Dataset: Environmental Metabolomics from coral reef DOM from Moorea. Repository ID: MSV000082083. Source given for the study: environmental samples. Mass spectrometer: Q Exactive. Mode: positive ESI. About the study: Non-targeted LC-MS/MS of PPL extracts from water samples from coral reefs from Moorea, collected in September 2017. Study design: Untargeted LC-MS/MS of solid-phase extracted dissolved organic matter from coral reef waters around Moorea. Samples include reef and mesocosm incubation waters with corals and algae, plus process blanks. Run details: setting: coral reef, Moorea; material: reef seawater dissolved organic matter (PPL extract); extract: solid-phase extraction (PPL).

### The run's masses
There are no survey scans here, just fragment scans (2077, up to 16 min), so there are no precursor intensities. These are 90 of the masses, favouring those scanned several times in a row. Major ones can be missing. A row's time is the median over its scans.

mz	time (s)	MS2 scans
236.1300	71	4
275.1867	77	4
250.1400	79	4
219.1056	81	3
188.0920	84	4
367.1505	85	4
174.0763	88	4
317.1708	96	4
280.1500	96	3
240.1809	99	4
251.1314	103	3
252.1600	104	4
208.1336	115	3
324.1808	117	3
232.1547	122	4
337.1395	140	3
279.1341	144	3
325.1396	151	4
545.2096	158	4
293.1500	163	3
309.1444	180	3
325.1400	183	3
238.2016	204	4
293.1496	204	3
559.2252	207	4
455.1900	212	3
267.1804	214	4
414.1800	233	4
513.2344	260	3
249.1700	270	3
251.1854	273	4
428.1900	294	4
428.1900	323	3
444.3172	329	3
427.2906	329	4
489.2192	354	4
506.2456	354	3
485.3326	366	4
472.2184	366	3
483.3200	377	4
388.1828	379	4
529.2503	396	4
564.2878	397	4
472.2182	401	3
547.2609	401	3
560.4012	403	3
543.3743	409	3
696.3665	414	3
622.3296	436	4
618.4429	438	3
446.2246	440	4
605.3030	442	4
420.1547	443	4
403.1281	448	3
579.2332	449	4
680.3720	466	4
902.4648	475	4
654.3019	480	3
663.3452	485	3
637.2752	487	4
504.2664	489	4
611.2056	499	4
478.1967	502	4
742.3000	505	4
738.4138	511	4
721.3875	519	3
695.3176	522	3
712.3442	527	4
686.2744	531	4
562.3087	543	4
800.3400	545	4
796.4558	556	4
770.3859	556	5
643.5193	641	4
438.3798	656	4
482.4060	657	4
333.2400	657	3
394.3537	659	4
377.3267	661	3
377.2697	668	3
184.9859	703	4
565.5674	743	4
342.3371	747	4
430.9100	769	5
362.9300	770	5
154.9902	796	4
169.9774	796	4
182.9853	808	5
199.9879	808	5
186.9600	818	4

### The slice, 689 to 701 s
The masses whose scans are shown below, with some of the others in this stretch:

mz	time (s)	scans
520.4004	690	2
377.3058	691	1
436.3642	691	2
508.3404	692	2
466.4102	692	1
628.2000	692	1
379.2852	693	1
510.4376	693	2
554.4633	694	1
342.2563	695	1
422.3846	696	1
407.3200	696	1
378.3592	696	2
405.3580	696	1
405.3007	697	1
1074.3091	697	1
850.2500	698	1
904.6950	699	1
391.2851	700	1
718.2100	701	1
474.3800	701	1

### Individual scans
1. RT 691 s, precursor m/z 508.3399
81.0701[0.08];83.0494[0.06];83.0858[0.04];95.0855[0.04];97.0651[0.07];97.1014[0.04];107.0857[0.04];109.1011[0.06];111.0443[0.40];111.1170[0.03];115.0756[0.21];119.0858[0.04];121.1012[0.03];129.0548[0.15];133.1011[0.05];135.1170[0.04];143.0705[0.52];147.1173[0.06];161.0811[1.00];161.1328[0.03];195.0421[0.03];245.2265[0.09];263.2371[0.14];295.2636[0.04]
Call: Formula candidates: C25H51NO7P+ 0.50. If right, neutral C25H50NO7P, [M+H]+. Under C25H51NO7P+: peaks explained: 295.2636 C19H35O2+, 263.2371 C18H31O+, 245.2265 C18H29+, 161.0811 C7H13O4+, 147.1173 C11H15+, 143.0705 C7H11O3+, 133.1011 C10H13+, 129.0548 C6H9O3+, 115.0756 C6H11O2+, 111.0443 C6H7O2+, 109.1011 C8H13+, 97.0651 C6H9O+, 95.0855 C7H11+, 83.0858 C6H11+, 83.0494 C5H7O+, 81.0701 C6H9+.

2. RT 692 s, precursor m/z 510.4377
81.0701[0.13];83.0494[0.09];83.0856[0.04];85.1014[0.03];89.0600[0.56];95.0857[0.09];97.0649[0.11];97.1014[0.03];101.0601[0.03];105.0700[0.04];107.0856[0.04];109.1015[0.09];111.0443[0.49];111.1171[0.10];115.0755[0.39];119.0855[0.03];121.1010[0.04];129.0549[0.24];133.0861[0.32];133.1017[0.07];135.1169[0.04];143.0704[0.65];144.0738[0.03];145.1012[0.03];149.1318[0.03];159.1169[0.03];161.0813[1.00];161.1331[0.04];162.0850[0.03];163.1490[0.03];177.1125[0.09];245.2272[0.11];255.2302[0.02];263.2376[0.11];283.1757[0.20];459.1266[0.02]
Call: Likely formula C27H56O7 ([M+NH4]+, ion C27H60NO7+). This scan alone may not settle the call.
Ranked candidates for C27H56O7 [M+NH4]+: CCCCCCCCCCCCCCCOCCOCCOCCOCCOCCOCCO: 0.22 | none of these: 0.78
Peaks: 283.1757 = C12H27O7+ | 263.2376 = C18H31O+ | 245.2272 = C18H29+ | 161.1331 = C12H17+ | 161.0813 = C7H13O4+ | 143.0704 = C7H11O3+ | 135.1169 = C10H15+ | 133.1017 = C10H13+ | 129.0549 = C6H9O3+ | 121.1010 = C9H13+ | 115.0755 = C6H11O2+ | 111.1171 = C8H15+ | 111.0443 = C6H7O2+ | 109.1015 = C8H13+ | 107.0856 = C8H11+ | 97.0649 = C6H9O+ | 95.0857 = C7H11+ | 83.0856 = C6H11+ | 83.0494 = C5H7O+ | 81.0701 = C6H9+

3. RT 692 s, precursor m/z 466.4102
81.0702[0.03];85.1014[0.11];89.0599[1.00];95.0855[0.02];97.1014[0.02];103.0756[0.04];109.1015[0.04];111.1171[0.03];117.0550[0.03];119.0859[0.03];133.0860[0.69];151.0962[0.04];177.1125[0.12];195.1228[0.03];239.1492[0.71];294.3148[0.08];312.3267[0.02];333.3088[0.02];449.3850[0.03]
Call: [M+NH4]+ of C25H52O6; a weak lead is CCCCCCCCCCCCCCCOCCOCCOCCOCCOCCO or something close to it. Class: Organooxygen compounds.
Peaks: 239.1492 = C10H23O6+ | 151.0962 = C6H15O4+ | 85.1014 = C6H13+

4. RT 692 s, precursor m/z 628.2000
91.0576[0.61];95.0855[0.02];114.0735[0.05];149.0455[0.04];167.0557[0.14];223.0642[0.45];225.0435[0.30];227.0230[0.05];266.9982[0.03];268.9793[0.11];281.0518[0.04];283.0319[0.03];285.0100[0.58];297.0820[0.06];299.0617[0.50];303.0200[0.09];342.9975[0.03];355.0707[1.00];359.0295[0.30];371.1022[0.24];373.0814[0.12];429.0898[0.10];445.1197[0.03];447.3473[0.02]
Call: Reads as siloxane background ion.

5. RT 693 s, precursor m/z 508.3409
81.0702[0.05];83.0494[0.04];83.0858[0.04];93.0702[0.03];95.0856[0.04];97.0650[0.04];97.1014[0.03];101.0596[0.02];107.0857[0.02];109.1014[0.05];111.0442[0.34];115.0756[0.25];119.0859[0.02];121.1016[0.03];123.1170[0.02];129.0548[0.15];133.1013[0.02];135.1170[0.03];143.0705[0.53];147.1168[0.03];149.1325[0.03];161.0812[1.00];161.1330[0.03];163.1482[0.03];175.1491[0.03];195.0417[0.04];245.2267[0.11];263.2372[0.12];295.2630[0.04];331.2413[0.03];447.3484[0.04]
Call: Small ions: 161.0812 C7H13O4+, 143.0705 C7H11O3+, 129.0548 C6H9O3+, 115.0756 C6H11O2+, 111.0442 C6H7O2+. Formula candidates: C25H51NO7P+ 0.40.

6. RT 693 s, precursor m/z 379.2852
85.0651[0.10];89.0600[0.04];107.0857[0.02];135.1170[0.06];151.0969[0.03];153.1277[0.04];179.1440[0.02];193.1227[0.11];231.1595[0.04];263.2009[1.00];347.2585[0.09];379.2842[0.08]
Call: Composition C23H39O4+; not identified further.
Peaks: 379.2842 = precursor | 347.2585 = C22H35O3+ loss of CH4O | 263.2009 = C17H27O2+ loss of C6H12O2 | 231.1595 = C12H23O4+ loss of C11H16 | 193.1227 = C12H17O2+ loss of C11H22O2 | 153.1277 = C10H17O+ | 135.1170 = C10H15+ | 85.0651 = C5H9O+

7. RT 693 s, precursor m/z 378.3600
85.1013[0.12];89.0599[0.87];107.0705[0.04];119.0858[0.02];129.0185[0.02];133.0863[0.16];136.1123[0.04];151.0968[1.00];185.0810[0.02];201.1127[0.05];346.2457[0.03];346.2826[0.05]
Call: [M+NH4]+ of C21H44O4; a weak lead is 2-[2-(2-pentadecoxyethoxy)ethoxy]ethanol, CCCCCCCCCCCCCCCOCCOCCOCCO or something close to it. Class: Organooxygen compounds.
Peaks: 151.0968 = C6H15O4+ | 107.0705 = C4H11O3+ | 85.1013 = C6H13+

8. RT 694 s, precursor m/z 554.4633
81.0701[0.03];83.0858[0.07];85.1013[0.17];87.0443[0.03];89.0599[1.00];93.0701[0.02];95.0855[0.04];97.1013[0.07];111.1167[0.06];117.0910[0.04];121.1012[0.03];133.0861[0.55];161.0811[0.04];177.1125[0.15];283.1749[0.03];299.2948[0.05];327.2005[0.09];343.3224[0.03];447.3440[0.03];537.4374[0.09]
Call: Likely formula C29H60O8 ([M+NH4]+, ion C29H64NO8+). Class: Organooxygen compounds.
Ranked candidates for C29H60O8 [M+NH4]+: CCCCCCCCCCCCCCCOCCOCCOCCOCCOCCOCCOCCO: 0.48 | none of these: 0.52
Peaks: 537.4374 = C29H61O8+ loss of NH3 | 299.2948 = C19H39O2+ | 117.0910 = C6H13O2+ | 111.1167 = C8H15+ | 97.1013 = C7H13+ | 85.1013 = C6H13+ | 83.0858 = C6H11+

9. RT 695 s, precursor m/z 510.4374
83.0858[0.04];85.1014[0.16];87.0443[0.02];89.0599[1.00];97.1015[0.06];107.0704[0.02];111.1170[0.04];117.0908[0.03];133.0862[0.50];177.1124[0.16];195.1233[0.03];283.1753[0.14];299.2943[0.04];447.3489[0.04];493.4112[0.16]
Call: [M+NH4]+ of C27H56O7; a weak lead is CCCCCCCCCCCCCCCOCCOCCOCCOCCOCCOCCO or something close to it. Class: Organooxygen compounds.
Peaks: 493.4112 = C27H57O7+ loss of NH3 | 283.1753 = C12H27O7+ | 97.1015 = C7H13+ | 85.1014 = C6H13+ | 83.0858 = C6H11+

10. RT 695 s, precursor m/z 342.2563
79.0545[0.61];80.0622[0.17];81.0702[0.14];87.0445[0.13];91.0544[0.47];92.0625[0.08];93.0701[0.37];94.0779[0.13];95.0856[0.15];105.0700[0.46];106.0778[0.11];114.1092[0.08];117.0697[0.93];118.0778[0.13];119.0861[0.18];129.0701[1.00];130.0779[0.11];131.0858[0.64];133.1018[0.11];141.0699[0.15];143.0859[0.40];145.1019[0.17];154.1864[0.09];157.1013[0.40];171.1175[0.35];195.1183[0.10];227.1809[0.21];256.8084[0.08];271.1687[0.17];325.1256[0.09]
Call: Best ion formula, uncertain: C21H37KN+. Another ion of the same compound would help confirm this.
Peaks: 145.1019 = C11H13+ | 133.1018 = C10H13+ | 131.0858 = C10H11+ | 119.0861 = C9H11+ | 118.0778 = C9H10+• | 117.0697 = C9H9+ | 106.0778 = C8H10+• | 105.0700 = C8H9+ | 95.0856 = C7H11+ | 93.0701 = C7H9+ | 91.0544 = C7H7+ | 81.0702 = C6H9+ | 79.0545 = C6H7+

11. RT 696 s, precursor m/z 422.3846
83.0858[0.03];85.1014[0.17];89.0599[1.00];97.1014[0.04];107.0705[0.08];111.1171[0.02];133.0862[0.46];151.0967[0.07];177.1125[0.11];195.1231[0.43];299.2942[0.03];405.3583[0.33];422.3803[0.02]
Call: [M+NH4]+ of C23H48O5; a weak lead is 2-[2-[2-(2-pentadecoxyethoxy)ethoxy]ethoxy]ethanol, CCCCCCCCCCCCCCCOCCOCCOCCOCCO or something close to it. Class: Organooxygen compounds.
Peaks: 422.3803 = precursor | 405.3583 = C23H49O5+ loss of NH3 | 195.1231 = C8H19O5+ | 151.0967 = C6H15O4+ | 107.0705 = C4H11O3+ | 85.1014 = C6H13+

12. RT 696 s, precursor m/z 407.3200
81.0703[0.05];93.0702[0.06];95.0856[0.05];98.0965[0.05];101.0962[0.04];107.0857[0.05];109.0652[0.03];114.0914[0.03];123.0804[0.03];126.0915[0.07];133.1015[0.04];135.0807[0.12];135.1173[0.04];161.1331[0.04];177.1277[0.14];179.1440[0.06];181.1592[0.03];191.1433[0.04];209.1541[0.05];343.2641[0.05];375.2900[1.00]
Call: Small ions: 135.0807 C9H11O+, 126.0915 C7H12NO+, 107.0857 C8H11+, 93.0702 C7H9+, 81.0703 C6H9+.

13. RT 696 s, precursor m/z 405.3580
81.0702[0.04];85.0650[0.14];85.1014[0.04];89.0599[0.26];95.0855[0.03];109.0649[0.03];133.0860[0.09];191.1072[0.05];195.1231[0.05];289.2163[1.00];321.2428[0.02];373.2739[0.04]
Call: Elutes with scan 11, and together they fit one molecule, C23H48O5, as [M+NH4]+ there and [M+H]+ here. That would make the ion C23H49O5+.

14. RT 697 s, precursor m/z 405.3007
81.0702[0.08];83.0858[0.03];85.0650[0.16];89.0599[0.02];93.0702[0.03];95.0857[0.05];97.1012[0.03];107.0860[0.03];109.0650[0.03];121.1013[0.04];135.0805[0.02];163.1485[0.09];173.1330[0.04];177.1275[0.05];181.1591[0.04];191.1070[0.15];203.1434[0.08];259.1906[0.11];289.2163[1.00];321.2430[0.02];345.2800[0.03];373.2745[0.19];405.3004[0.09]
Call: Composition C25H41O4+; not identified further.
Peaks: 405.3004 = precursor | 373.2745 = C24H37O3+ loss of CH4O | 289.2163 = C19H29O2+ loss of C6H12O2 | 259.1906 = C14H27O4+ loss of C11H14 | 203.1434 = C14H19O+ | 191.1070 = C12H15O2+ | 181.1591 = C12H21O+ | 177.1275 = C12H17O+ | 173.1330 = C13H17+ | 163.1485 = C12H19+ | 95.0857 = C7H11+ | 85.0650 = C5H9O+ | 81.0702 = C6H9+

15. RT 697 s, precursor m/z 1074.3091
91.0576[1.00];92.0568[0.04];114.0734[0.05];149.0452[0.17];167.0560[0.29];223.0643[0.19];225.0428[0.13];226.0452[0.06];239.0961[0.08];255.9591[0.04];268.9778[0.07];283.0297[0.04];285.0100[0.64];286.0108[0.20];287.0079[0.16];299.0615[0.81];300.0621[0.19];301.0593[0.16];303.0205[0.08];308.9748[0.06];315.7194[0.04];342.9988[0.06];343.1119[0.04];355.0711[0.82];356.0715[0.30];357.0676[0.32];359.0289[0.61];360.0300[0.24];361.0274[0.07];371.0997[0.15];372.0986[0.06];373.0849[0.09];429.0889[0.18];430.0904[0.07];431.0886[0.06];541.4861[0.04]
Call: Reads as siloxane background ion.

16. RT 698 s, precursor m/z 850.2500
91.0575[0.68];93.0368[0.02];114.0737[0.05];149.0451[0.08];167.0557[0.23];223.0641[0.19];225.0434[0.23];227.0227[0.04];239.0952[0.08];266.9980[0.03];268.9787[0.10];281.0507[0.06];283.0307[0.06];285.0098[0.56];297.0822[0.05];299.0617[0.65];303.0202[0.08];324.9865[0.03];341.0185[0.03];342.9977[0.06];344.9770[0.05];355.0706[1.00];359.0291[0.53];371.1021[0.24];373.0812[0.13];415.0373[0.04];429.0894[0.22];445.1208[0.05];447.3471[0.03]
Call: Reads as siloxane background ion.

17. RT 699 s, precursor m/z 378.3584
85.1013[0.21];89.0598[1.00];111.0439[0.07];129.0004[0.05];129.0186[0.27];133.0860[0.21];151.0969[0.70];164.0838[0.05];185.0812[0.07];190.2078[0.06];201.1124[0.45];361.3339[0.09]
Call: Likely formula C21H44O4 ([M+NH4]+, ion C21H48NO4+). Class: Organooxygen compounds.
Ranked candidates for C21H44O4 [M+NH4]+: 2-[2-(2-pentadecoxyethoxy)ethoxy]ethanol, CCCCCCCCCCCCCCCOCCOCCOCCO: 0.46 | none of these: 0.54
Peaks: 151.0969 = C6H15O4+ | 85.1013 = C6H13+

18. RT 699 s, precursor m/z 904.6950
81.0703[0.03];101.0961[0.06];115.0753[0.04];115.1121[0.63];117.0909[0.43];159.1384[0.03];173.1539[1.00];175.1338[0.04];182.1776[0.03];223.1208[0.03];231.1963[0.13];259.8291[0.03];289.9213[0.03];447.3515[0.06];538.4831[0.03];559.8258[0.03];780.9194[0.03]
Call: Best ion formula, uncertain: C46H98NO15+.
Ranked candidates for C46H94O15 [M+NH4]+: CCCCOCC(C)OCC(C)OCC(C)OCC(C)OCC(C)OCC(C)OCC(C)OCC(C)OCC(C)OCC(C)OCC(C)OCC(C)OCC(C)OCC(C)O: 0.43 | CCCCOC(C)COC(C)COC(C)COC(C)COC(C)COC(C)COC(C)COC(C)COC(C)COC(C)COC(C)COC(C)COC(C)COC(C)CO: 0.09 | none of these: 0.48
Peaks: 231.1963 = C13H27O3+ | 175.1338 = C9H19O3+ | 173.1539 = C10H21O2+ | 117.0909 = C6H13O2+ | 115.1121 = C7H15O+ | 115.0753 = C6H11O2+ | 101.0961 = C6H13O+

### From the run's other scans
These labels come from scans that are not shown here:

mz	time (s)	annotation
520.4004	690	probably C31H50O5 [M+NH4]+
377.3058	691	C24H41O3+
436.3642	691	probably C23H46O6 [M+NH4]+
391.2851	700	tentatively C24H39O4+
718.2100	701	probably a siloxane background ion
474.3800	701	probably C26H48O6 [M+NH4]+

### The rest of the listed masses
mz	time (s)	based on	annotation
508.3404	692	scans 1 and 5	unlabelled
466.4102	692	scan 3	tentatively CCCCCCCCCCCCCCCOCCOCCOCCOCCOCCO or an isomer, C25H52O6 [M+NH4]+, usually a lab contaminant
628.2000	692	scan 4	probably a siloxane background ion
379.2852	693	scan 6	C23H39O4+
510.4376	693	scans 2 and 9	tentatively CCCCCCCCCCCCCCCOCCOCCOCCOCCOCCOCCO or an isomer, C27H56O7 [M+NH4]+, usually a lab contaminant
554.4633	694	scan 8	probably C29H60O8 [M+NH4]+, in a PEG-type series, so probably a contaminant
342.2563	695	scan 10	tentatively C21H37KN+
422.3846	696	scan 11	tentatively 2-[2-[2-(2-pentadecoxyethoxy)ethoxy]ethoxy]ethanol or an isomer, C23H48O5 [M+NH4]+, usually a lab contaminant
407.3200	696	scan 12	unlabelled
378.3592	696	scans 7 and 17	tentatively 2-[2-(2-pentadecoxyethoxy)ethoxy]ethanol or an isomer, C21H44O4 [M+NH4]+, usually a lab contaminant
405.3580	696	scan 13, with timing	probably [M+H]+ of the molecule that gives 422.3846 (C23H48O5), usually a lab contaminant
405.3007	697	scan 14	C25H41O4+
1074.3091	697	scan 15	probably a siloxane background ion
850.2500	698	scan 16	probably a siloxane background ion
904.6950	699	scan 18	tentatively C46H98NO15+

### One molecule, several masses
- At 696 s, 2 masses probably come from one molecule, tentatively 2-[2-[2-(2-pentadecoxyethoxy)ethoxy]ethoxy]ethanol or an isomer (C23H48O5), usually a lab contaminant: 422.3846 [M+NH4]+ and 405.3580 [M+H]+.